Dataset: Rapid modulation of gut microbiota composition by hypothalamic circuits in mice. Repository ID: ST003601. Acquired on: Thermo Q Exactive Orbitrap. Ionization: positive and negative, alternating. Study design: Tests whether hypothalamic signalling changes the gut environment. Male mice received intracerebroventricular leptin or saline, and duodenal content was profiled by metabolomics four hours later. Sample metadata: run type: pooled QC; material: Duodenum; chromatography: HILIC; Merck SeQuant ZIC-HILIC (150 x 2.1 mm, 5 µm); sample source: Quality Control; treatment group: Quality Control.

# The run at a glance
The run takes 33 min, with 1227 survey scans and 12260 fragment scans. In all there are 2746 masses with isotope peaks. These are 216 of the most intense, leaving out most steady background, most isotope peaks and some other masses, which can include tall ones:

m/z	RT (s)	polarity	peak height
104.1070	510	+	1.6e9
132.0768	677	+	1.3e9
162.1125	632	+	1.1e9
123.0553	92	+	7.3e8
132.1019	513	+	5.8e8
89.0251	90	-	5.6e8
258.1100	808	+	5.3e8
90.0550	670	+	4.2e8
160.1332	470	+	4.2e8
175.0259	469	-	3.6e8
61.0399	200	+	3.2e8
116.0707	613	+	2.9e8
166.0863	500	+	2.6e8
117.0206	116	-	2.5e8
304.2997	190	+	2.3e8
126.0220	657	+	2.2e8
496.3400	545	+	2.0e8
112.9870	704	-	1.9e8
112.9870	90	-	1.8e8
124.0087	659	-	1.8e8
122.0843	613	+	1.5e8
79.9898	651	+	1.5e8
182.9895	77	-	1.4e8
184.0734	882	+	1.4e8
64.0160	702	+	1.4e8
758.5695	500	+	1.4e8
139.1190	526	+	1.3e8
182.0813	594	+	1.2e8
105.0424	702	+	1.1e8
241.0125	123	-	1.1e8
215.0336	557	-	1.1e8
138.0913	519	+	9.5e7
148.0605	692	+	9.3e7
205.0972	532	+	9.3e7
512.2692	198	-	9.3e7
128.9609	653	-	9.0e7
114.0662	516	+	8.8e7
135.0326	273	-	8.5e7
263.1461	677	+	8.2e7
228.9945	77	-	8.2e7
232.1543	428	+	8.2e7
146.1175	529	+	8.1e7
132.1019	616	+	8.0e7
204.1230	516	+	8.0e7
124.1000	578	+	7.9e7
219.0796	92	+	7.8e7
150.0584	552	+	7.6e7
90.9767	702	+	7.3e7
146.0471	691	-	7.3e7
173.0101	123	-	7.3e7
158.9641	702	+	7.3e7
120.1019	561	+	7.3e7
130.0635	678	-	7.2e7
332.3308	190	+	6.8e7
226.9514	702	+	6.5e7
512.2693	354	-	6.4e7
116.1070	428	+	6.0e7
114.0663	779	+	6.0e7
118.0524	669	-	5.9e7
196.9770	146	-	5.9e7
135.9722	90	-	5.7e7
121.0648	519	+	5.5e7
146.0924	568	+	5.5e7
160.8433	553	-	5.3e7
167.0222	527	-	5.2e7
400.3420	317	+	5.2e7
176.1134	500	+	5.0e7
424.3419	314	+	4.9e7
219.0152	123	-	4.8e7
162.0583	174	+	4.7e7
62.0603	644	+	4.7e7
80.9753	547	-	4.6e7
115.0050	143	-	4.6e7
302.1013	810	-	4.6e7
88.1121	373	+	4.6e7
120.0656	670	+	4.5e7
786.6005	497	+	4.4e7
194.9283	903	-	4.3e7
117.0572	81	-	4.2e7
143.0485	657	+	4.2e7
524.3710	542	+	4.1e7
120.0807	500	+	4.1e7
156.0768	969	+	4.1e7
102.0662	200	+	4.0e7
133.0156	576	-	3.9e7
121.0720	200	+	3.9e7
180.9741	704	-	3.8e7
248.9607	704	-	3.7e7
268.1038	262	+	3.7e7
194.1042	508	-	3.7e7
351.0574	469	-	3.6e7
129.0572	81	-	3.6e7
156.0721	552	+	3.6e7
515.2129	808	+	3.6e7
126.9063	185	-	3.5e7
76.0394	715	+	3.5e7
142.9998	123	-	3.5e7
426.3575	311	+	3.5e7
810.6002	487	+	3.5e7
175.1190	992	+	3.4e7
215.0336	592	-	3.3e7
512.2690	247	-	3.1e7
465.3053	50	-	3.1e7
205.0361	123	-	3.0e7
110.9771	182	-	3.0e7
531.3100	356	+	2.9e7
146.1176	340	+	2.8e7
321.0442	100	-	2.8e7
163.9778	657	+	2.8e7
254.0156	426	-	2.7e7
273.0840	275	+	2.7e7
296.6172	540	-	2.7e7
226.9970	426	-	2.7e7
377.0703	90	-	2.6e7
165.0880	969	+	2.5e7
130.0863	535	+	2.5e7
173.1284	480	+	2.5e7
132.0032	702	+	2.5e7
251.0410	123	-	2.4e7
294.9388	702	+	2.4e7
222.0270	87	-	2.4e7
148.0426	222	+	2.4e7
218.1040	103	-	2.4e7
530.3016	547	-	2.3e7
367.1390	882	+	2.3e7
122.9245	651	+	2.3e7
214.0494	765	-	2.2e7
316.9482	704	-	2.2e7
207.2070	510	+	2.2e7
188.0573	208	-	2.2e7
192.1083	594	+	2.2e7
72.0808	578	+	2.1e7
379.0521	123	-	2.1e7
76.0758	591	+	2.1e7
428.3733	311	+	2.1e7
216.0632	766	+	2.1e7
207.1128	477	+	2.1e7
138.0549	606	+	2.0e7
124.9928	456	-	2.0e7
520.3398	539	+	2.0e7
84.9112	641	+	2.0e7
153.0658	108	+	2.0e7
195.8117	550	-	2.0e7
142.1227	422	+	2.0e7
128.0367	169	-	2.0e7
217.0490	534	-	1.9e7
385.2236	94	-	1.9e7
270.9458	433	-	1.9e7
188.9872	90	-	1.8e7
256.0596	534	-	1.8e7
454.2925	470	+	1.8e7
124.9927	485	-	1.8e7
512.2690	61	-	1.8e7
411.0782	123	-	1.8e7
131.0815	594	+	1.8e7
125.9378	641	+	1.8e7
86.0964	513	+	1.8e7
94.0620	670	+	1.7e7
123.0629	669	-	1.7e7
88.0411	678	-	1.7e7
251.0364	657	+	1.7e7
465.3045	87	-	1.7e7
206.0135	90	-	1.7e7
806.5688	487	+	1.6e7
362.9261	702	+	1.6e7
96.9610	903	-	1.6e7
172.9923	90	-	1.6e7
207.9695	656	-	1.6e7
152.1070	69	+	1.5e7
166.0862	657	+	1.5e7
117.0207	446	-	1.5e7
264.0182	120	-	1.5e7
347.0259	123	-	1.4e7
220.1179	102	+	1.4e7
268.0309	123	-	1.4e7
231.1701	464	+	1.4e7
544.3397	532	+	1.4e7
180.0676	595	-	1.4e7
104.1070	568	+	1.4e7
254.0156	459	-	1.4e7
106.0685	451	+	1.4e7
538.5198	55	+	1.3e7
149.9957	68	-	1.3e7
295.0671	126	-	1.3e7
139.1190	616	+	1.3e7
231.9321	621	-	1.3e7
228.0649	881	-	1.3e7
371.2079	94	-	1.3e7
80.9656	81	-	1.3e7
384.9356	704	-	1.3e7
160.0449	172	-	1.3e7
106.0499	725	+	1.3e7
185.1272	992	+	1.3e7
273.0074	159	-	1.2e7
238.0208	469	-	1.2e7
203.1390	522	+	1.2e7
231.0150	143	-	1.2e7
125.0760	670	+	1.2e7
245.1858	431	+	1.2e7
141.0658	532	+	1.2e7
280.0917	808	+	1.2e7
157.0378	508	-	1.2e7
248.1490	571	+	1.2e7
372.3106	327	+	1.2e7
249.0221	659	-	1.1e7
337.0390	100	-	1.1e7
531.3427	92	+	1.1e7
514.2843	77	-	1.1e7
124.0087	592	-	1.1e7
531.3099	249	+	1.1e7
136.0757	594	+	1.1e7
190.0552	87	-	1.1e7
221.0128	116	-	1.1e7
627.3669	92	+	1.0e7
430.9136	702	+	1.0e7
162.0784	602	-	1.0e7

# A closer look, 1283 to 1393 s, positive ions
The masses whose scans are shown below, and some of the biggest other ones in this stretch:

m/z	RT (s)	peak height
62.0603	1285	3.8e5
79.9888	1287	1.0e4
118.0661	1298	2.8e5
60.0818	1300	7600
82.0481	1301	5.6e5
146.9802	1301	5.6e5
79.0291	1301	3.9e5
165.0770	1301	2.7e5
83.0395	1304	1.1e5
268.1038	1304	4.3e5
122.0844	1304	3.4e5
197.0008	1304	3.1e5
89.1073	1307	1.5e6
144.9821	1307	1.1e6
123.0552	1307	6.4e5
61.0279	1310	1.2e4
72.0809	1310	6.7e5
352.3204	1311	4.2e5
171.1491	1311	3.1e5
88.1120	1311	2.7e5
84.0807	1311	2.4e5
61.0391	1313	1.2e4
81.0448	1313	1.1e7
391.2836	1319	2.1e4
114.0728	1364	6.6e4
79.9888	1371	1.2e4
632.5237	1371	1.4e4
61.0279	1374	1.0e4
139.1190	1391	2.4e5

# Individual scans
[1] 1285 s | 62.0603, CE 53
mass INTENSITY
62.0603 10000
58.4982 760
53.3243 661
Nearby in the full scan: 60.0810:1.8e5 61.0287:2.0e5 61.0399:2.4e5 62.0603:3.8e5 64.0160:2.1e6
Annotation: Tentative composition C2H8NO+. Possibly formed in the source.

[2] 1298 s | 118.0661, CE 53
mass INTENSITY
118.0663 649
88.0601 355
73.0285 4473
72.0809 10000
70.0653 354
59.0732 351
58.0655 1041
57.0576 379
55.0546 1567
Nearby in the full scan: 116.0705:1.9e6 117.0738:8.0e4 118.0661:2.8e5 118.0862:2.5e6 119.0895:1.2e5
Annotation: Formula: undetermined. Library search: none. The spectrum may be mixed.

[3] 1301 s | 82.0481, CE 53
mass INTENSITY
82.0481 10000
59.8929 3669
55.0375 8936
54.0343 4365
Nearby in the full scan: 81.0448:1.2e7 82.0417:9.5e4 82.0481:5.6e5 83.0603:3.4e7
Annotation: Ion formula C4H5N2+; adduct and structure open. The selected precursor is its M+1 isotope peak.

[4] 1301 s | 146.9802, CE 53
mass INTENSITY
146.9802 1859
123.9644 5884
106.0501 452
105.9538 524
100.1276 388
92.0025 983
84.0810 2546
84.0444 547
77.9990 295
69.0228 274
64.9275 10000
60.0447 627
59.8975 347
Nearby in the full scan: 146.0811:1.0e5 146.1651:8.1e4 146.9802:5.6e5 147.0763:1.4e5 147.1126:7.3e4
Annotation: Likely inorganic or metal-containing ion. Confidence 0.80.

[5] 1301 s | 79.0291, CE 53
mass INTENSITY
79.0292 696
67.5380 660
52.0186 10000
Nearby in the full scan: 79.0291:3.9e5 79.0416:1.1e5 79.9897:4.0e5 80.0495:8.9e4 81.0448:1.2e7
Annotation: C4H3N2+; most likely C4H2N2 as [M+H]+. No structure assigned. A better scan would help confirm this. Confidence 0.84.
Fragment ions:
- 79.0292: C4H3N2+ precursor
- 52.0186: C3H2N+ (HCN lost)

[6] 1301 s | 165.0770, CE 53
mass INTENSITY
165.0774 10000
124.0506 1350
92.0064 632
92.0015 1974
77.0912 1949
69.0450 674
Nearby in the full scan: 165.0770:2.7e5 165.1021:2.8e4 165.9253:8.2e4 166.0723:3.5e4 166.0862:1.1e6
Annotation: Tentative composition C7H9N4O+. Confidence 0.50.
Fragment ions:
- 165.0774: C7H9N4O+ precursor
- 124.0506: C5H6N3O+ (C2H3N lost)
- 92.0015: C4N2O+•
- 69.0450: C3H5N2+ (C4H4N2O lost)

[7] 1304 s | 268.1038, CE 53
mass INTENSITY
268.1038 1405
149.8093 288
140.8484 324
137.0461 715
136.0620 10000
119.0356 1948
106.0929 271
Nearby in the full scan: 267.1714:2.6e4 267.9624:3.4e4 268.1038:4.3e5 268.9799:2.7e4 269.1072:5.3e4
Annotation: [M+H]+ of C10H13N5O4, probably Adenosine, Nc1ncnc2c1ncn2C1OC(CO)C(O)C1O. Confidence 0.84. Likely class: Purine nucleosides.
Fragment ions:
- 268.1038: C10H14N5O4+ precursor
- 137.0461: C5H5N4O+
- 136.0620: C5H6N5+ protonated adenine
- 119.0356: C5H3N4+
Candidates for C10H13N5O4 [M+H]+, with the chance of each:
- Adenosine, Nc1ncnc2c1ncn2C1OC(CO)C(O)C1O 0.84
- other 0.16

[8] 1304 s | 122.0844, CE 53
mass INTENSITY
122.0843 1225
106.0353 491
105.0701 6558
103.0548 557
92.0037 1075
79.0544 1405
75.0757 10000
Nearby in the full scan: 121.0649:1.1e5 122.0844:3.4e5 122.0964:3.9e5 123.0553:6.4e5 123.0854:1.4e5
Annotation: Fragments with one fitting formula: 79.0544 C6H7+. Formula: undetermined. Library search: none. The spectrum may be mixed.

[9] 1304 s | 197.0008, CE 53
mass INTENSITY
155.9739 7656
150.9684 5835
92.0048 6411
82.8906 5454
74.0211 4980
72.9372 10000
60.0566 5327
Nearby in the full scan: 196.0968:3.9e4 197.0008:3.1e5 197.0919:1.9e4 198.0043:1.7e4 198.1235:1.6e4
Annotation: Likely inorganic or metal-containing ion. Confidence 0.65.

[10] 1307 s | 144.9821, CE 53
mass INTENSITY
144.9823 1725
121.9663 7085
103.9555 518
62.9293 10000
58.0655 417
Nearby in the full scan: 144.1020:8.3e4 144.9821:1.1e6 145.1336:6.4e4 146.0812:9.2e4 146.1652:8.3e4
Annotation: Likely inorganic or metal-containing ion. Confidence 0.80.

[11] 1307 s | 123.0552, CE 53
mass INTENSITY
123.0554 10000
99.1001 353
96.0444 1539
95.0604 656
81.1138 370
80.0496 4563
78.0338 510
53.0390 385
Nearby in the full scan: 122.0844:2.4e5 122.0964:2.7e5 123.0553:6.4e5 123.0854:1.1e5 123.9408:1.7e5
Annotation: [M+H]+ of C6H6N2O; best candidate, uncertain: Nicotinamide, NC(=O)c1cccnc1. Confidence 0.63. Likely class: Pyridines and derivatives.
Fragment ions:
- 123.0554: C6H7N2O+ precursor
- 96.0444: C5H6NO+ (HCN lost)
- 95.0604: C5H7N2+ (CO lost)
- 80.0496: C5H6N+ (HNCO lost)
- 78.0338: C5H4N+ (CH3NO lost)
- 53.0390: C4H5+ (C2H2N2O lost)
Candidates for C6H6N2O [M+H]+, with the chance of each:
- Nicotinamide, NC(=O)c1cccnc1 0.63
- other 0.37

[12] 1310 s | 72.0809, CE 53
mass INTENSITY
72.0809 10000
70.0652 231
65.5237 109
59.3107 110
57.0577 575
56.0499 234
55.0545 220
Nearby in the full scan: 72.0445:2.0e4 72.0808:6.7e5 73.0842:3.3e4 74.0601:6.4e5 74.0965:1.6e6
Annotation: Ion formula C4H10N+; adduct and structure open. Confidence 1.00.
Fragment ions:
- 72.0809: C4H10N+ precursor
- 56.0499: C3H6N+ (CH4 lost)
- 55.0545: C4H7+ (NH3 lost)

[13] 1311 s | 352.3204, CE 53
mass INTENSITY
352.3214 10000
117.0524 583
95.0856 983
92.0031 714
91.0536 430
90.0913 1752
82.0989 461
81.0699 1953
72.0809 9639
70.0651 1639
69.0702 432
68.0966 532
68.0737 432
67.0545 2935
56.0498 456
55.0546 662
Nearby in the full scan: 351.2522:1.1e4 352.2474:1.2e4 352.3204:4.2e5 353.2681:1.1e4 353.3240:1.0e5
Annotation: Tentatively 2-(dimethylamino)ethyl (9Z,12Z)-octadeca-9,12-dienoate, CCCCCC=CCC=CCCCCCCCC(=O)OCCN(C)C or a related isomer (C22H41NO2, [M+H]+). Confidence 0.55. Likely class: Fatty Acyls.
Fragment ions:
- 352.3214: C22H42NO2+ precursor
- 95.0856: C7H11+
- 91.0536: C7H7+
- 90.0913: C4H12NO+
- 81.0699: C6H9+
- 72.0809: C4H10N+
- 70.0651: C4H8N+
- 69.0702: C5H9+
- 67.0545: C5H7+
- 56.0498: C3H6N+
- 55.0546: C4H7+

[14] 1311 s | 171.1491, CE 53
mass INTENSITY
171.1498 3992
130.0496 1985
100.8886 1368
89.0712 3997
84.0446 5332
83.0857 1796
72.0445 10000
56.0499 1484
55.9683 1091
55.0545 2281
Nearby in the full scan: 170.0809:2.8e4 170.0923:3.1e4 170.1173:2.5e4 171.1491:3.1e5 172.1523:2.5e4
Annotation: [M+H]+ of C9H18N2O; best candidate, uncertain: 3-Cyclohexyl-1,1-dimethylurea, CN(C)C(=O)NC1CCCCC1. Confidence 0.59.
Fragment ions:
- 171.1498: C9H19N2O+ precursor
- 89.0712: C3H9N2O+ (C6H10 lost)
- 84.0446: C4H6NO+ (C5H13N lost)
- 83.0857: C6H11+ (C3H8N2O lost)
- 72.0445: C3H6NO+ (C6H13N lost)
- 56.0499: C3H6N+
- 55.0545: C4H7+
Candidates for C9H18N2O [M+H]+, with the chance of each:
- 3-Cyclohexyl-1,1-dimethylurea, CN(C)C(=O)NC1CCCCC1 0.59
- N,N,4,4,6-pentamethyl-5,6-dihydro-1,3-oxazin-2-amine, CC1CC(C)(C)N=C(N(C)C)O1 0.10
- other 0.31

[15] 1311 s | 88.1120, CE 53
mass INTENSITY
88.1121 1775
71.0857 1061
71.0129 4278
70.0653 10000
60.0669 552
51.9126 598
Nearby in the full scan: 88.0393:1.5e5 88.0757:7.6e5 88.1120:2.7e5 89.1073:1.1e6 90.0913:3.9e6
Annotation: Ion formula C5H14N+; adduct and structure open. The spectrum may be mixed.

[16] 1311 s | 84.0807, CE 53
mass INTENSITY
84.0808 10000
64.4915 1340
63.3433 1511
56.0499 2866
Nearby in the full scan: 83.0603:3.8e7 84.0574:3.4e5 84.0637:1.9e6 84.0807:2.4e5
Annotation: Ion formula C5H10N+; adduct and structure open. A better scan would help confirm this. Confidence 0.98. The spectrum may be mixed.
Fragment ions:
- 84.0808: C5H10N+ precursor
- 56.0499: C3H6N+ (C2H4 lost)

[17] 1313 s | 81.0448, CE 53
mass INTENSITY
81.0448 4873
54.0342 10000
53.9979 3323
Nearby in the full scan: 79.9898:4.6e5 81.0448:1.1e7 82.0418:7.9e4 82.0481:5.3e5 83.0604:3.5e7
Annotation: C4H5N2+; most likely C4H4N2 as [M+H]+. No structure assigned. Confidence 0.88.
Fragment ions:
- 81.0448: C4H5N2+ precursor
- 54.0342: C3H4N+ (HCN lost)
Candidates for C4H4N2 [M+H]+, with the chance of each:
- Pyrimidine, c1cncnc1 0.29
- Pyridazine, c1ccnnc1 0.07
- Pyrazine, c1cnccn1 0.07
- other 0.57

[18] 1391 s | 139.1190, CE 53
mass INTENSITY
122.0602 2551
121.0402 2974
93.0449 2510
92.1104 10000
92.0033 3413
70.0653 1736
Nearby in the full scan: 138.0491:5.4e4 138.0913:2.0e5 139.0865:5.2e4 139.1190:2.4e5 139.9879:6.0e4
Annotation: Formula: undetermined. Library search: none.

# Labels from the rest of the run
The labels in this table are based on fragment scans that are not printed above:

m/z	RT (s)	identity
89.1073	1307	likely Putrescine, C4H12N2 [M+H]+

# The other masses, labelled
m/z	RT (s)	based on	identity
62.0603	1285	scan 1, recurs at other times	tentatively C2H8NO+ (perhaps background, or a peak's tail)
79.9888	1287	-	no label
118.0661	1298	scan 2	no label
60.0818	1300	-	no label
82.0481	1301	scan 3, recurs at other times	perhaps an isotope peak of C4H5N2+ (perhaps background, or a peak's tail)
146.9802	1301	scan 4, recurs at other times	probably an inorganic or metal-containing ion (perhaps background, or a peak's tail)
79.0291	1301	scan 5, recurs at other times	probably C4H2N2 [M+H]+ (perhaps background, or a peak's tail)
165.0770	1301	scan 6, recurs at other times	tentatively C7H9N4O+ (perhaps background, or a peak's tail)
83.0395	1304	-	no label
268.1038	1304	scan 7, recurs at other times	likely Adenosine, C10H13N5O4 [M+H]+ (perhaps background, or a peak's tail)
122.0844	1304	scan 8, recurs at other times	no label (perhaps background, or a peak's tail)
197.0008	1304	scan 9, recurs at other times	probably an inorganic or metal-containing ion (perhaps background, or a peak's tail)
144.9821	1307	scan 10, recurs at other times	probably an inorganic or metal-containing ion (perhaps background, or a peak's tail)
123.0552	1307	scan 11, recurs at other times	tentatively Nicotinamide, C6H6N2O [M+H]+ (perhaps background, or a peak's tail)
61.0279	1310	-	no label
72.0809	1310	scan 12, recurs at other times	C4H10N+ (perhaps background, or a peak's tail)
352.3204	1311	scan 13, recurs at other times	tentatively 2-(dimethylamino)ethyl (9Z,12Z)-octadeca-9,12-dienoate or an isomer, C22H41NO2 [M+H]+ (perhaps background, or a peak's tail)
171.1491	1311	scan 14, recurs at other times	tentatively 3-Cyclohexyl-1,1-dimethylurea, C9H18N2O [M+H]+ (perhaps background, or a peak's tail)
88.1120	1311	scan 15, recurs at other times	probably C5H14N+ (the spectrum may be mixed) (perhaps background, or a peak's tail)
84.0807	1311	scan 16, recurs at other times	probably C5H10N+ (the spectrum may be mixed) (perhaps background, or a peak's tail)
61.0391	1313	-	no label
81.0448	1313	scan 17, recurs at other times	probably C4H4N2 [M+H]+ (perhaps background, or a peak's tail)
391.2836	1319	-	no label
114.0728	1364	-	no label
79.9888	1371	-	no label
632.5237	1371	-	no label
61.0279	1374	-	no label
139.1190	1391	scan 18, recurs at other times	no label (perhaps background, or a peak's tail)